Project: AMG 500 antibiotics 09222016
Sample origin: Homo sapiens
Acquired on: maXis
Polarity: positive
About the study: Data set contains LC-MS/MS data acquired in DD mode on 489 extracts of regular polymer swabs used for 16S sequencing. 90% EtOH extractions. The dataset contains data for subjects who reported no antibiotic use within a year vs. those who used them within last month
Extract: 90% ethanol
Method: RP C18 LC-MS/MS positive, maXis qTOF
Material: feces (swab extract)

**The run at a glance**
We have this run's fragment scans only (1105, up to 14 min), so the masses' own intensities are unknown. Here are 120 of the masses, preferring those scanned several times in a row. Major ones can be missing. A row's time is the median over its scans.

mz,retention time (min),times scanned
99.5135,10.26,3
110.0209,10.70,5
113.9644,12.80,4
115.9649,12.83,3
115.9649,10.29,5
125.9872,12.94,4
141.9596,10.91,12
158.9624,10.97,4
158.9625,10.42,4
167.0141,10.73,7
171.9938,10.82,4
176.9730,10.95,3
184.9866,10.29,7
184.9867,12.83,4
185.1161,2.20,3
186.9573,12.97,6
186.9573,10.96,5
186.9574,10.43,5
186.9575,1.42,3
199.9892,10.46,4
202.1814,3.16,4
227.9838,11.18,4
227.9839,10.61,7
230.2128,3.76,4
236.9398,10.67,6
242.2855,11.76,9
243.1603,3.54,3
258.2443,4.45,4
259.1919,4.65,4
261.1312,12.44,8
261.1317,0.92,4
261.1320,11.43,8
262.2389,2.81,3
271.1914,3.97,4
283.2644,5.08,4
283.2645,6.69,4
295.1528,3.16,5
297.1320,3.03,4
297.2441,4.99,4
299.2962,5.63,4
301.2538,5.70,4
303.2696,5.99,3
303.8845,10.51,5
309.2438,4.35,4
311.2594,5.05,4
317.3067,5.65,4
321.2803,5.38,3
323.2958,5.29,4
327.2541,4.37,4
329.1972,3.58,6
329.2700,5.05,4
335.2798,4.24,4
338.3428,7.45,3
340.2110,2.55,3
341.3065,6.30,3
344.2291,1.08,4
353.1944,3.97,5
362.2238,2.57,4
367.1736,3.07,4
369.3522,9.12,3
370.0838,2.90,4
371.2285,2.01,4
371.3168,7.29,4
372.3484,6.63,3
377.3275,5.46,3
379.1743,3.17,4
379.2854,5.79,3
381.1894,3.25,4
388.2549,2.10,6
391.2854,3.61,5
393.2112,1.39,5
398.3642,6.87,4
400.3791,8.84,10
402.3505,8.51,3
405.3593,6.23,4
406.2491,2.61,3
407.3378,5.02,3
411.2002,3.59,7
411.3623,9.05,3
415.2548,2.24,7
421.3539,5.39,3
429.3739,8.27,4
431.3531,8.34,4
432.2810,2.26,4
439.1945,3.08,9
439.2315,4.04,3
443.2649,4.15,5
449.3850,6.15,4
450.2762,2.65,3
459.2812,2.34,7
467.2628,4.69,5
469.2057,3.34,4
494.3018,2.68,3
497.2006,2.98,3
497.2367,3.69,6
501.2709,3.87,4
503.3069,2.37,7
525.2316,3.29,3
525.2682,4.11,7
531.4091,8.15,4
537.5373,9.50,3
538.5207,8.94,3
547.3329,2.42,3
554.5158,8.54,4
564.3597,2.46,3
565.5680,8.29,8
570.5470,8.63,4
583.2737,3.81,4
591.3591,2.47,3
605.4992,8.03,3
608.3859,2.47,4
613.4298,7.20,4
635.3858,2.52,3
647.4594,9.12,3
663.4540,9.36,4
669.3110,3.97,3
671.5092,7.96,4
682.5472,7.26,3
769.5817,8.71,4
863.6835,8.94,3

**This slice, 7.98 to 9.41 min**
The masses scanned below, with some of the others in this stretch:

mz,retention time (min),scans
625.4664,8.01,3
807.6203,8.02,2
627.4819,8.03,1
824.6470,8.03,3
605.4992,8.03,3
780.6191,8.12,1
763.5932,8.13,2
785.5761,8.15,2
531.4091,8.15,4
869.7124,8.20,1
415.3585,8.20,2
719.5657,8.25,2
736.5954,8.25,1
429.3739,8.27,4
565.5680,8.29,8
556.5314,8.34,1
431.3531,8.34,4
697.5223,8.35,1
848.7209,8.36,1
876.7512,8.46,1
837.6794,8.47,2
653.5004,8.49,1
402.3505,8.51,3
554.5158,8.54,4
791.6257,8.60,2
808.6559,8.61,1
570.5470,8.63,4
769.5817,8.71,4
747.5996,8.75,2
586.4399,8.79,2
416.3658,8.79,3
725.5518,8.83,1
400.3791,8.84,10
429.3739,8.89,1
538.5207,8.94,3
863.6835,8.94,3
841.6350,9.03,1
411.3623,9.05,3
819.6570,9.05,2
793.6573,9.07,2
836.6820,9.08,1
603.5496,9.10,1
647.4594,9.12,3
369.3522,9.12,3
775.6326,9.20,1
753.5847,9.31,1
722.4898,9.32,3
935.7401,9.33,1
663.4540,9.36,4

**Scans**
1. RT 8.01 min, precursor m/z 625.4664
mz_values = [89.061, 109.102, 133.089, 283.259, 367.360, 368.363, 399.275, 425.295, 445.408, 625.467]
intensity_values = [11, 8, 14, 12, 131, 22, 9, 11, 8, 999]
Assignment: [M+Na]+ of C34H66O8; a weak lead is CCCCCCCCCCCCCCCC(=O)OCCOCCOCCOCCOCCOC(=O)CCCCCCC or something close to it. This ion alone may not settle the call.
Fragment ions: 625.467 precursor | 367.360 C24H47O2+ | 109.102 C8H13+

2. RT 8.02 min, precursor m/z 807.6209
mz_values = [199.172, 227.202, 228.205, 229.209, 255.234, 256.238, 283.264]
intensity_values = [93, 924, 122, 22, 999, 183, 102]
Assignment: Composition C44H87O12+; not identified further. This ion alone may not settle the call.
Fragment ions: 283.264 C18H35O2+ | 255.234 C16H31O2+ | 227.202 C14H27O2+ | 199.172 C12H23O2+

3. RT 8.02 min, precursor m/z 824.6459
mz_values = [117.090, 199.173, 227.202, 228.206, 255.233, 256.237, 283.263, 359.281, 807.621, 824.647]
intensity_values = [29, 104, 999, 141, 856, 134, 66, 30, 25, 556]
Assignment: Tentative composition C44H90NO12+.
Structure candidates for C44H86O12 [M+NH4]+, most likely first: CCCCCCCCCCCCCC(=O)OCCOCCOCCOCCOCCOCCOCCOCCOCCOC(=O)CCCCCCCCCCC (in silico), p=0.22 | something else, p=0.78
Fragment ions: 824.647 precursor | 255.233 C16H31O2+ | 227.202 C14H27O2+

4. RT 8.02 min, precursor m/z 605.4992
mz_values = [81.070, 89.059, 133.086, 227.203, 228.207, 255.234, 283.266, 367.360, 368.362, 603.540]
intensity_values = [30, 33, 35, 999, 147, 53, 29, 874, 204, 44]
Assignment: Ion C34H69O8+, likely [M+H]+ of C34H68O8; structure open.
Structure candidates for C34H68O8 [M+H]+, most likely first: CCCCCCCCCCCCCCCCCCCCCC(=O)OCCOCCOCCOCCOCCOCCO (in silico), p=0.16 | something else, p=0.84
Fragment ions: 367.360 C24H47O2+ | 255.234 C16H31O2+ | 227.203 C14H27O2+

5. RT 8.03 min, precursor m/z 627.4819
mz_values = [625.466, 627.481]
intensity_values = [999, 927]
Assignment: Comes out with scan 4, and the two masses fit one molecule, C34H68O8, as [M+H]+ there and [M+Na]+ here. So this ion is probably C34H68NaO8+.

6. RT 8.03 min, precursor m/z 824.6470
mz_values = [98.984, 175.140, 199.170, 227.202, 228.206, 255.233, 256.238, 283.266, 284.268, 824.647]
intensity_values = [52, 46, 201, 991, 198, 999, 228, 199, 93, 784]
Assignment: Ion C44H90NO12+, likely [M+NH4]+ of C44H86O12; structure open. Likely class: Glycerolipids.
Structure candidates for C44H86O12 [M+NH4]+, most likely first: CCCCCCCCCCCCCC(=O)OCCOCCOCCOCCOCCOCCOCCOCCOCCOC(=O)CCCCCCCCCCC (in silico), p=0.21 | something else, p=0.79
Fragment ions: 824.647 precursor | 283.266 C18H35O2+ | 255.233 C16H31O2+ | 227.202 C14H27O2+ | 199.170 C12H23O2+

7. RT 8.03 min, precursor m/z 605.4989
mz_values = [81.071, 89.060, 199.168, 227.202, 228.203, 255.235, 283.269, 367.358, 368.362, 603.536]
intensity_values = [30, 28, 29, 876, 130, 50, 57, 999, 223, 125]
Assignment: Ion C34H69O8+, likely [M+H]+ of C34H68O8; structure open. A better scan would help confirm this.
Structure candidates for C34H68O8 [M+H]+, most likely first: CCCCCCCCCCCCCCCCCCCCCC(=O)OCCOCCOCCOCCOCCOCCO (in silico), p=0.16 | something else, p=0.84
Fragment ions: 367.358 C24H47O2+ | 227.202 C14H27O2+

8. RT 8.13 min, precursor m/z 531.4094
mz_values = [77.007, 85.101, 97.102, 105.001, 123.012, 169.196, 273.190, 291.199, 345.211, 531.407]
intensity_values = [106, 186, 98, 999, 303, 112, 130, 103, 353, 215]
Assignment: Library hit: CCCCCCCCCCCCOC(=O)CCSCCC(=O)OCCCCCCC(O)CCCCC; C30H58O5S; [M+H]+. Branching and double-bond position are not determined by this spectrum.
Fragment ions: 531.407 precursor | 345.211 C18H33O4S+ (C12H26O lost) | 273.190 C15H29O2S+ | 169.196 C12H25+ | 123.012 C3H7O3S+ | 105.001 C3H5O2S+ | 97.102 C7H13+ | 85.101 C6H13+ | 77.007 C2H5OS+

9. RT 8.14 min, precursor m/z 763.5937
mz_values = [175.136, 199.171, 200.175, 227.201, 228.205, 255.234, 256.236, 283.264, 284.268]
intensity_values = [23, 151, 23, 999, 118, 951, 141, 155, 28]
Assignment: Composition C42H83O11+; not identified further. This ion alone may not settle the call.
Fragment ions: 283.264 C18H35O2+ | 255.234 C16H31O2+ | 227.201 C14H27O2+ | 199.171 C12H23O2+

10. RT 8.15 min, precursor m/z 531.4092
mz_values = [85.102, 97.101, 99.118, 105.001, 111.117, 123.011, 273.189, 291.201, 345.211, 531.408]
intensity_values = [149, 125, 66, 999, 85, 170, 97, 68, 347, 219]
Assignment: C30H58O5S, [M+H]+, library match (level 2). SMILES CCCCCCCCCCCCOC(=O)CCSCCC(=O)OCCCCCCC(O)CCCCC Branching and double-bond position are not determined by this spectrum.
Fragment ions: 531.408 precursor | 345.211 C18H33O4S+ (C12H26O lost) | 291.201 C15H31O3S+ | 273.189 C15H29O2S+ | 123.011 C3H7O3S+ | 111.117 C8H15+ | 105.001 C3H5O2S+ | 99.118 C7H15+ | 97.101 C7H13+ | 85.102 C6H13+

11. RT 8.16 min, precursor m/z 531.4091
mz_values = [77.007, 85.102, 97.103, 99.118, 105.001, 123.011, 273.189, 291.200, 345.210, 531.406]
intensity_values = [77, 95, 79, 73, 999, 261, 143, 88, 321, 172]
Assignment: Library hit: CCCCCCCCCCCCOC(=O)CCSCCC(=O)OCCCCCCC(O)CCCCC; C30H58O5S; [M+H]+. Branching and double-bond position are not determined by this spectrum.
Fragment ions: 531.406 precursor | 345.210 C18H33O4S+ (C12H26O lost) | 291.200 C15H31O3S+ | 273.189 C15H29O2S+ | 123.011 C3H7O3S+ | 105.001 C3H5O2S+ | 99.118 C7H15+ | 97.103 C7H13+ | 85.102 C6H13+

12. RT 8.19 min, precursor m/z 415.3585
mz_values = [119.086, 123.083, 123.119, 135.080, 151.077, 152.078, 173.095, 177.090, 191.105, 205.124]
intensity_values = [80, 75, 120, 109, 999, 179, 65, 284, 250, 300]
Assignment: Tentative composition C28H47O2+. A better scan would help confirm this.
Structure candidates for C28H46O2 [M+H]+, most likely first: CC(C)=CCCC(C)CCCC(C)CCCC1(C)CCc2cc(O)c(C)c(C)c2O1, p=0.10 | CC(=CCCC1(C)CCc2cc(O)c(C)c(C)c2O1)CCCC(C)CCCC(C)C, p=0.09 | CC(=CCCC(C)CCCC1(C)CCc2cc(O)c(C)c(C)c2O1)CCCC(C)C, p=0.09 | CC(=CCCC(C)CCCC1(C)CCc2c(C)c(O)cc(C)c2O1)CCCC(C)C, p=0.07 | CC(C)=CCCC(C)CCCC(C)CCCC1(C)CCc2c(C)c(O)cc(C)c2O1, p=0.06 | something else, p=0.59
Fragment ions: 205.124 C13H17O2+ | 151.077 C9H11O2+ | 135.080 C9H11O+ | 123.119 C9H15+ | 119.086 C9H11+

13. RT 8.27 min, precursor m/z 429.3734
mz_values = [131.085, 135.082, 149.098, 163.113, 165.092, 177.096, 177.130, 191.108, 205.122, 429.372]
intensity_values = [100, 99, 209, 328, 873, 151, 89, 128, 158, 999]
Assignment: Candidate ion formulas, none certain: C29H49O2+, score 0.77. If C29H49O2+: fragments: 205.122 C13H17O2+, 191.108 C12H15O2+, 177.130 C12H17O+, 165.092 C10H13O2+, 163.113 C11H15O+, 135.082 C9H11O+. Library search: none.

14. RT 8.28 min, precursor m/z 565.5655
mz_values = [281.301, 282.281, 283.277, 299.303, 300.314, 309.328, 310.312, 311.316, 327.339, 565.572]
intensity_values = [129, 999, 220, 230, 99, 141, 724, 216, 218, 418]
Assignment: Likely N-[2-(hexadecanoylamino)ethyl]octadecanamide, CCCCCCCCCCCCCCCCCC(=O)NCCNC(=O)CCCCCCCCCCCCCCC or a close isomer (C36H72N2O2, [M+H]+).
Fragment ions: 565.572 precursor | 327.339 C20H43N2O+ | 310.312 C20H40NO+ | 309.328 C20H41N2+ | 283.277 C17H35N2O+ | 282.281 C18H36NO+

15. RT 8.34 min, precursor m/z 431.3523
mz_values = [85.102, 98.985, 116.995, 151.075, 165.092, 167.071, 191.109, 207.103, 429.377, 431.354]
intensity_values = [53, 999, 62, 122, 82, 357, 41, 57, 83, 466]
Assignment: Tentative composition C28H47O3+. A better scan would help confirm this. Some main peaks are unassigned, so the spectrum may be mixed.

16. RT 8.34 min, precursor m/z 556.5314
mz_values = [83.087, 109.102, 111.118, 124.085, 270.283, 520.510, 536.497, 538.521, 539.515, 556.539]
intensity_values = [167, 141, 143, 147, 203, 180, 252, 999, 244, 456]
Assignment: Tentative composition C34H70NO4+.
Fragment ions: 556.539 precursor | 538.521 C34H68NO3+ (H2O lost) | 520.510 C34H66NO2+ (2 H2O lost) | 270.283 C17H36NO+ | 111.118 C8H15+ | 109.102 C8H13+

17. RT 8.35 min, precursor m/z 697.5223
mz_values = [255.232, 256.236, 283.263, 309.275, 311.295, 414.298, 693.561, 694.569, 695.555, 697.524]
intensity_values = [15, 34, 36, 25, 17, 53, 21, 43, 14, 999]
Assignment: Tentative composition C38H74NaO9+. This ion alone may not settle the call.

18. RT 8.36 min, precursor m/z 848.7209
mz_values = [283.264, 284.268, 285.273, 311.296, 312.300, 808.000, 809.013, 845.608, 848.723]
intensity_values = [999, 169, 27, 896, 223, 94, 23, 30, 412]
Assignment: [M+NH4]+ of C48H94O10; a weak lead is CCCCCCCCCCCCCCCCCC(=O)OCCOCCOCCOCCOCCOCCOCCOC(=O)CCCCCCCCCCCCCCC or something close to it.
Structure candidates for C48H94O10 [M+NH4]+, most likely first: CCCCCCCCCCCCCCCCCC(=O)OCCOCCOCCOCCOCCOCCOCCOC(=O)CCCCCCCCCCCCCCC, p=0.45 | something else, p=0.55
Fragment ions: 848.723 precursor | 311.296 C20H39O2+ | 283.264 C18H35O2+

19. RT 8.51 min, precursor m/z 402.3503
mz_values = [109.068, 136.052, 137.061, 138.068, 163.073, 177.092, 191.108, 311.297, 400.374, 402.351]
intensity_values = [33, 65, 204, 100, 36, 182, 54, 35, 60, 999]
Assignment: Formula: undetermined. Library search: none.

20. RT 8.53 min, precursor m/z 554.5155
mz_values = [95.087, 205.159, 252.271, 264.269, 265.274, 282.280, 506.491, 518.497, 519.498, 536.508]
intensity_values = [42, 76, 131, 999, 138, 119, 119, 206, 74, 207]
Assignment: Ion C34H68NO4+, likely [M+H]+ of C34H67NO4; structure open. Likely class: Organooxygen compounds.
Fragment ions: 536.508 C34H66NO3+ (H2O lost) | 518.497 C34H64NO2+ (2 H2O lost) | 282.280 C18H36NO+ | 264.269 C18H34N+ | 252.271 C17H34N+ | 205.159 C14H21O+ | 95.087 C7H11+

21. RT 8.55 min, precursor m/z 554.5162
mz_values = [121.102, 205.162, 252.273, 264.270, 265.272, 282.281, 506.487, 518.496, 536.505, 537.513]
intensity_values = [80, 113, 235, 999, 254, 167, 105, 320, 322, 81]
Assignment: Ion C34H68NO4+, likely [M+H]+ of C34H67NO4; structure open.
Fragment ions: 536.505 C34H66NO3+ (H2O lost) | 518.496 C34H64NO2+ (2 H2O lost) | 282.281 C18H36NO+ | 264.270 C18H34N+ | 121.102 C9H13+

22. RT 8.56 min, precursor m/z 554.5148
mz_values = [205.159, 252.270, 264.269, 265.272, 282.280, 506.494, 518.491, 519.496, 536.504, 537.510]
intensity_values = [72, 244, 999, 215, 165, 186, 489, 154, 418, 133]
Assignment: Ion C34H68NO4+, likely [M+H]+ of C34H67NO4; structure open. A better scan would help confirm this.
Fragment ions: 536.504 C34H66NO3+ (H2O lost) | 506.494 C33H64NO2+ (CH4O2 lost) | 282.280 C18H36NO+ | 264.269 C18H34N+ | 252.270 C17H34N+ | 205.159 C14H21O+

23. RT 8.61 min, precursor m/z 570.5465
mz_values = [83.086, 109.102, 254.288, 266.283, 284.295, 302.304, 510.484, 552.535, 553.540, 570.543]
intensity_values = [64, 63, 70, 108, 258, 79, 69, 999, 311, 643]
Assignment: Small ions: 109.102 C8H13+, 83.086 C6H11+. Formula: undetermined. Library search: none.

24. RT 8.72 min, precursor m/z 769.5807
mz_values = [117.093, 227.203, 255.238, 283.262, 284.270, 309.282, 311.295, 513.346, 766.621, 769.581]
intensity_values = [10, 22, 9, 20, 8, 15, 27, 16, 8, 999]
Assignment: Small ions: 117.093 C6H13O2+. Formula: undetermined. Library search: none.

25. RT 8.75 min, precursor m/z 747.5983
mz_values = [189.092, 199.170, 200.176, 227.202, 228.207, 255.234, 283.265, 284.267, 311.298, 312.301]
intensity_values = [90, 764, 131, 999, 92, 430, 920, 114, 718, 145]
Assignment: [M+H]+ of C42H82O10; a weak lead is CCCCCCCCCCCCCCCC(=O)OCCOCCOCCOCCOCCOCCOCCOC(=O)CCCCCCCCCCC or something close to it.
Fragment ions: 311.298 C20H39O2+ | 283.265 C18H35O2+ | 255.234 C16H31O2+ | 227.202 C14H27O2+ | 199.170 C12H23O2+ | 189.092 C12H13O2+

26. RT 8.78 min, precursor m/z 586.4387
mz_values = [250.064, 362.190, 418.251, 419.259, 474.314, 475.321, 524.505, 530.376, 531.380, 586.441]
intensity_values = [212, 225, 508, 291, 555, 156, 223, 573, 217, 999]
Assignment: Ion C36H61NO3P+, likely [M+H]+ of C36H60NO3P; structure open.
Structure candidates for C36H60NO3P [M+H]+, most likely first: CCCCN(CCCC)P(=O)(Oc1ccc(C(C)(C)C)cc1C(C)(C)C)Oc1ccc(C(C)(C)C)cc1C(C)(C)C (in silico), p=0.11 | CC(C)(C)c1cc(C(C)(C)C)c(OP(N)(=O)Oc2c(C(C)(C)C)cc(C(C)(C)C)cc2C(C)(C)C)c(C(C)(C)C)c1 (in silico), p=0.03 | something else, p=0.86
Fragment ions: 586.441 precursor | 530.376 C32H53NO3P+ (C4H8 lost) | 475.321 C28H46NO3P+• | 474.314 C28H45NO3P+ (C8H16 lost) | 419.259 C24H38NO3P+• | 418.251 C24H37NO3P+ (C12H24 lost) | 362.190 C20H29NO3P+ | 250.064 C12H13NO3P+

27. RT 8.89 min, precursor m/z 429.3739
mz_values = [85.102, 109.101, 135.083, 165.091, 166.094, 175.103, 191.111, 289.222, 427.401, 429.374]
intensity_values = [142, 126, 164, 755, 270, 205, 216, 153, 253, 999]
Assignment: Tentative composition C29H49O2+.

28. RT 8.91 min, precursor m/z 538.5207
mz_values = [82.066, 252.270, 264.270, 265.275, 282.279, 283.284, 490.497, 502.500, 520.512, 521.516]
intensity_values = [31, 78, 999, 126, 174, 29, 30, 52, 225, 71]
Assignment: Level 3: Cer 18:1;O2/16:0 | C34H67NO3 | [M+H]+.
Fragment ions: 520.512 C34H66NO2+ (H2O lost) | 502.500 C34H64NO+ (2 H2O lost) | 282.279 C18H36NO+ | 264.270 C18H34N+ | 252.270 C17H34N+

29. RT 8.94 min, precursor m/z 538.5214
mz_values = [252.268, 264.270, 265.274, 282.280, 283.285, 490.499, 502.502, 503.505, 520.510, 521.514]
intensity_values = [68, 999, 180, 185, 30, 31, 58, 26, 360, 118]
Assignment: Lipid: Cer 18:1;O2/16:0 (C34H67NO3, [M+H]+).
Fragment ions: 520.510 C34H66NO2+ (H2O lost) | 502.502 C34H64NO+ (2 H2O lost) | 282.280 C18H36NO+ | 264.270 C18H34N+

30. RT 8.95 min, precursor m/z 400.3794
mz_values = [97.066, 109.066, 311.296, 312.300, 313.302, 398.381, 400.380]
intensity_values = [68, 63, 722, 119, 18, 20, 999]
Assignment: Composition C24H50NO3+; not identified further.
Structure candidates for C24H50NO3 [M]+, most likely first: 2-hydroxyethyl-dimethyl-(2-octadecanoyloxyethyl)azanium, CCCCCCCCCCCCCCCCCC(=O)OCC[N+](C)(C)CCO, p=0.42 | something else, p=0.58
Fragment ions: 400.380 precursor | 311.296 C20H39O2+ (C4H11NO lost) | 109.066 C7H9O+ | 97.066 C6H9O+

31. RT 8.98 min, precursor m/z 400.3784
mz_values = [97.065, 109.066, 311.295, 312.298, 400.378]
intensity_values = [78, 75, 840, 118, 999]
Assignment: Composition C24H50NO3+; not identified further. A better scan would help confirm this.
Structure candidates for C24H50NO3 [M]+, most likely first: 2-hydroxyethyl-dimethyl-(2-octadecanoyloxyethyl)azanium, CCCCCCCCCCCCCCCCCC(=O)OCC[N+](C)(C)CCO, p=0.38 | something else, p=0.62
Fragment ions: 400.378 precursor | 311.295 C20H39O2+ (C4H11NO lost) | 109.066 C7H9O+ | 97.065 C6H9O+

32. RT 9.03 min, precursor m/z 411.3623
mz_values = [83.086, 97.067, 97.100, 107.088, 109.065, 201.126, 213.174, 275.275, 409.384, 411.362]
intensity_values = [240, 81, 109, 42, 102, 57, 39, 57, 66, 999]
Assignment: Tentative composition C29H47O+.

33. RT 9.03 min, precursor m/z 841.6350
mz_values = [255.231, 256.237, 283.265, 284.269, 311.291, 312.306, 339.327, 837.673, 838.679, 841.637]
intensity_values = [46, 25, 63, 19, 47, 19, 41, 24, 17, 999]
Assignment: Formula: undetermined. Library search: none.

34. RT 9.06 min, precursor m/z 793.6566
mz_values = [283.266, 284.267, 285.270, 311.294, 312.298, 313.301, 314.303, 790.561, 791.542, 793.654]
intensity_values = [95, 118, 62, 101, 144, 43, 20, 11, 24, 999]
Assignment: Tentative composition C44H90NO10+. What was isolated is the M+1 isotope of that ion.

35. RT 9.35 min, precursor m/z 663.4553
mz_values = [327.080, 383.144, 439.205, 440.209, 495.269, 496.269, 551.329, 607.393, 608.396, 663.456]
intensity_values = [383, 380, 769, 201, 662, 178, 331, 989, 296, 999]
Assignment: Putatively Tris(2,4-di-tert-butylphenyl)phosphate (C42H63O4P, [M+H]+): CC(C)(C)c1ccc(OP(=O)(Oc2ccc(C(C)(C)C)cc2C(C)(C)C)Oc2ccc(C(C)(C)C)cc2C(C)(C)C)c(C(C)(C)C)c1.
Fragment ions: 663.456 precursor | 607.393 C38H56O4P+ (C4H8 lost) | 551.329 C34H48O4P+ (C8H16 lost) | 495.269 C30H40O4P+ (C12H24 lost) | 439.205 C26H32O4P+ | 383.144 C22H24O4P+ | 327.080 C18H16O4P+

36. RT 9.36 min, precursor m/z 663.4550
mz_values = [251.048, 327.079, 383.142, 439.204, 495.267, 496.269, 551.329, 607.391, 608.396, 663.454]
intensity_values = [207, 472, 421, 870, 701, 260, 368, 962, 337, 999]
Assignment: [M+H]+, C42H63O4P, CC(C)(C)c1ccc(OP(=O)(Oc2ccc(C(C)(C)C)cc2C(C)(C)C)Oc2ccc(C(C)(C)C)cc2C(C)(C)C)c(C(C)(C)C)c1, Tris(2,4-di-tert-butylphenyl)phosphate [level 2].
Fragment ions: 663.454 precursor | 607.391 C38H56O4P+ (C4H8 lost) | 551.329 C34H48O4P+ (C8H16 lost) | 495.267 C30H40O4P+ (C12H24 lost) | 439.204 C26H32O4P+ | 383.142 C22H24O4P+ | 327.079 C18H16O4P+

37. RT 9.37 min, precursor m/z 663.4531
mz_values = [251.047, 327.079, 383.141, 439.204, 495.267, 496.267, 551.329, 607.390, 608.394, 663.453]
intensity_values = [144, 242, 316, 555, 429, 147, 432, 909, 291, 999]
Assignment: Neutral formula C42H63O4P ([M+H]+); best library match Tris(2,4-di-tert-butylphenyl)phosphate, SMILES CC(C)(C)c1ccc(OP(=O)(Oc2ccc(C(C)(C)C)cc2C(C)(C)C)Oc2ccc(C(C)(C)C)cc2C(C)(C)C)c(C(C)(C)C)c1.
Fragment ions: 663.453 precursor | 551.329 C34H48O4P+ (C8H16 lost) | 495.267 C30H40O4P+ (C12H24 lost) | 439.204 C26H32O4P+ | 327.079 C18H16O4P+

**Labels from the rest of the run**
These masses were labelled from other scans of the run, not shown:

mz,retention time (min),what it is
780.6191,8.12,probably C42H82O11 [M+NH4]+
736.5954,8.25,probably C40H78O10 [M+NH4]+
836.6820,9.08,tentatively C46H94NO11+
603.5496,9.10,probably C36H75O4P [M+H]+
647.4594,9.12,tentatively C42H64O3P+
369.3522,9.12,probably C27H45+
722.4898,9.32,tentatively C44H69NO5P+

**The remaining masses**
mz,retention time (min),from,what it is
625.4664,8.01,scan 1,"tentatively CCCCCCCCCCCCCCCC(=O)OCCOCCOCCOCCOCCOC(=O)CCCCCCC or an isomer, C34H66O8 [M+Na]+, usually a lab contaminant"
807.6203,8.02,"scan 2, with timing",probably [M+H]+ of the molecule that gives 824.6470 (C44H86O12)
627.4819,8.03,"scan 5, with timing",probably [M+Na]+ of the molecule that gives 605.4992 (C34H68O8)
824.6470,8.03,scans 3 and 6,probably C44H86O12 [M+NH4]+
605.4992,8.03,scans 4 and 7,probably C34H68O8 [M+H]+
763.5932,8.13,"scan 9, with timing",probably [M+H]+ of the molecule that gives 780.6191 (C42H82O11)
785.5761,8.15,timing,probably [M+Na]+ of the molecule that gives 780.6191 (C42H82O11)
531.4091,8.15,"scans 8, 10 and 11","putatively CCCCCCCCCCCCOC(=O)CCSCCC(=O)OCCCCCCC(O)CCCCC or an isomer, C30H58O5S [M+H]+, usually a lab contaminant"
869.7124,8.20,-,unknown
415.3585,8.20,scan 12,tentatively C28H47O2+
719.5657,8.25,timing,probably [M+H]+ of the molecule that gives 736.5954 (C40H78O10)
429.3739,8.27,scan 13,unknown
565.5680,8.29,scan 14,"likely N-[2-(hexadecanoylamino)ethyl]octadecanamide or an isomer, C36H72N2O2 [M+H]+, usually a lab contaminant"
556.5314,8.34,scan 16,tentatively C34H70NO4+
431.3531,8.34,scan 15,tentatively C28H47O3+ (the spectrum may be mixed)
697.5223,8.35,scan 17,tentatively C38H74NaO9+
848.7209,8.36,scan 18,"tentatively CCCCCCCCCCCCCCCCCC(=O)OCCOCCOCCOCCOCCOCCOCCOC(=O)CCCCCCCCCCCCCCC or an isomer, C48H94O10 [M+NH4]+, usually a lab contaminant"
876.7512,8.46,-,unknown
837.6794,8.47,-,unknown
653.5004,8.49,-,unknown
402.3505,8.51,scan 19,unknown
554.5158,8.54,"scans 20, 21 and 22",probably C34H67NO4 [M+H]+
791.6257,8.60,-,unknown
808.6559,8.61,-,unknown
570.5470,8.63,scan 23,unknown
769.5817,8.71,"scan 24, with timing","probably [M+Na]+ of the molecule that gives 747.5996 (C42H82O10), usually a lab contaminant"
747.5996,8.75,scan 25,"tentatively CCCCCCCCCCCCCCCC(=O)OCCOCCOCCOCCOCCOCCOCCOC(=O)CCCCCCCCCCC or an isomer, C42H82O10 [M+H]+, usually a lab contaminant"
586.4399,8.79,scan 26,probably C36H60NO3P [M+H]+
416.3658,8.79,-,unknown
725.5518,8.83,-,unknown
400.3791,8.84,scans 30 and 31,C24H50NO3+
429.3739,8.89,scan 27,tentatively C29H49O2+
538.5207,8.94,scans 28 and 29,"Cer 18:1;O2/16:0, C34H67NO3 [M+H]+"
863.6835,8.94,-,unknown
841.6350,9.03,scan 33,unknown
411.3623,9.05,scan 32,tentatively C29H47O+
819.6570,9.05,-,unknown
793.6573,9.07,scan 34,perhaps an isotope peak of C44H90NO10+
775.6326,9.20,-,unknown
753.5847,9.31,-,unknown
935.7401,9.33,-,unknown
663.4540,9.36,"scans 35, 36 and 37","putatively Tris(2,4-di-tert-butylphenyl)phosphate, C42H63O4P [M+H]+, usually a lab contaminant"

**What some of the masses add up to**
- At 8.03 min, 2 masses probably come from one molecule, C44H86O12: 824.6470 [M+NH4]+ and 807.6203 [M+H]+.
- At 8.03 min, 2 masses probably come from one molecule, C34H68O8: 605.4992 [M+H]+ and 627.4819 [M+Na]+.
- At 8.12 min, 3 masses probably come from one molecule, C42H82O11: 780.6191 [M+NH4]+, 763.5932 [M+H]+ and 785.5761 [M+Na]+.
- At 8.25 min, 2 masses probably come from one molecule, C40H78O10: 736.5954 [M+NH4]+ and 719.5657 [M+H]+.
- At 8.75 min, 2 masses probably come from one molecule, tentatively CCCCCCCCCCCCCCCC(=O)OCCOCCOCCOCCOCCOCCOCCOC(=O)CCCCCCCCCCC or an isomer (C42H82O10), usually a lab contaminant: 747.5996 [M+H]+ and 769.5817 [M+Na]+.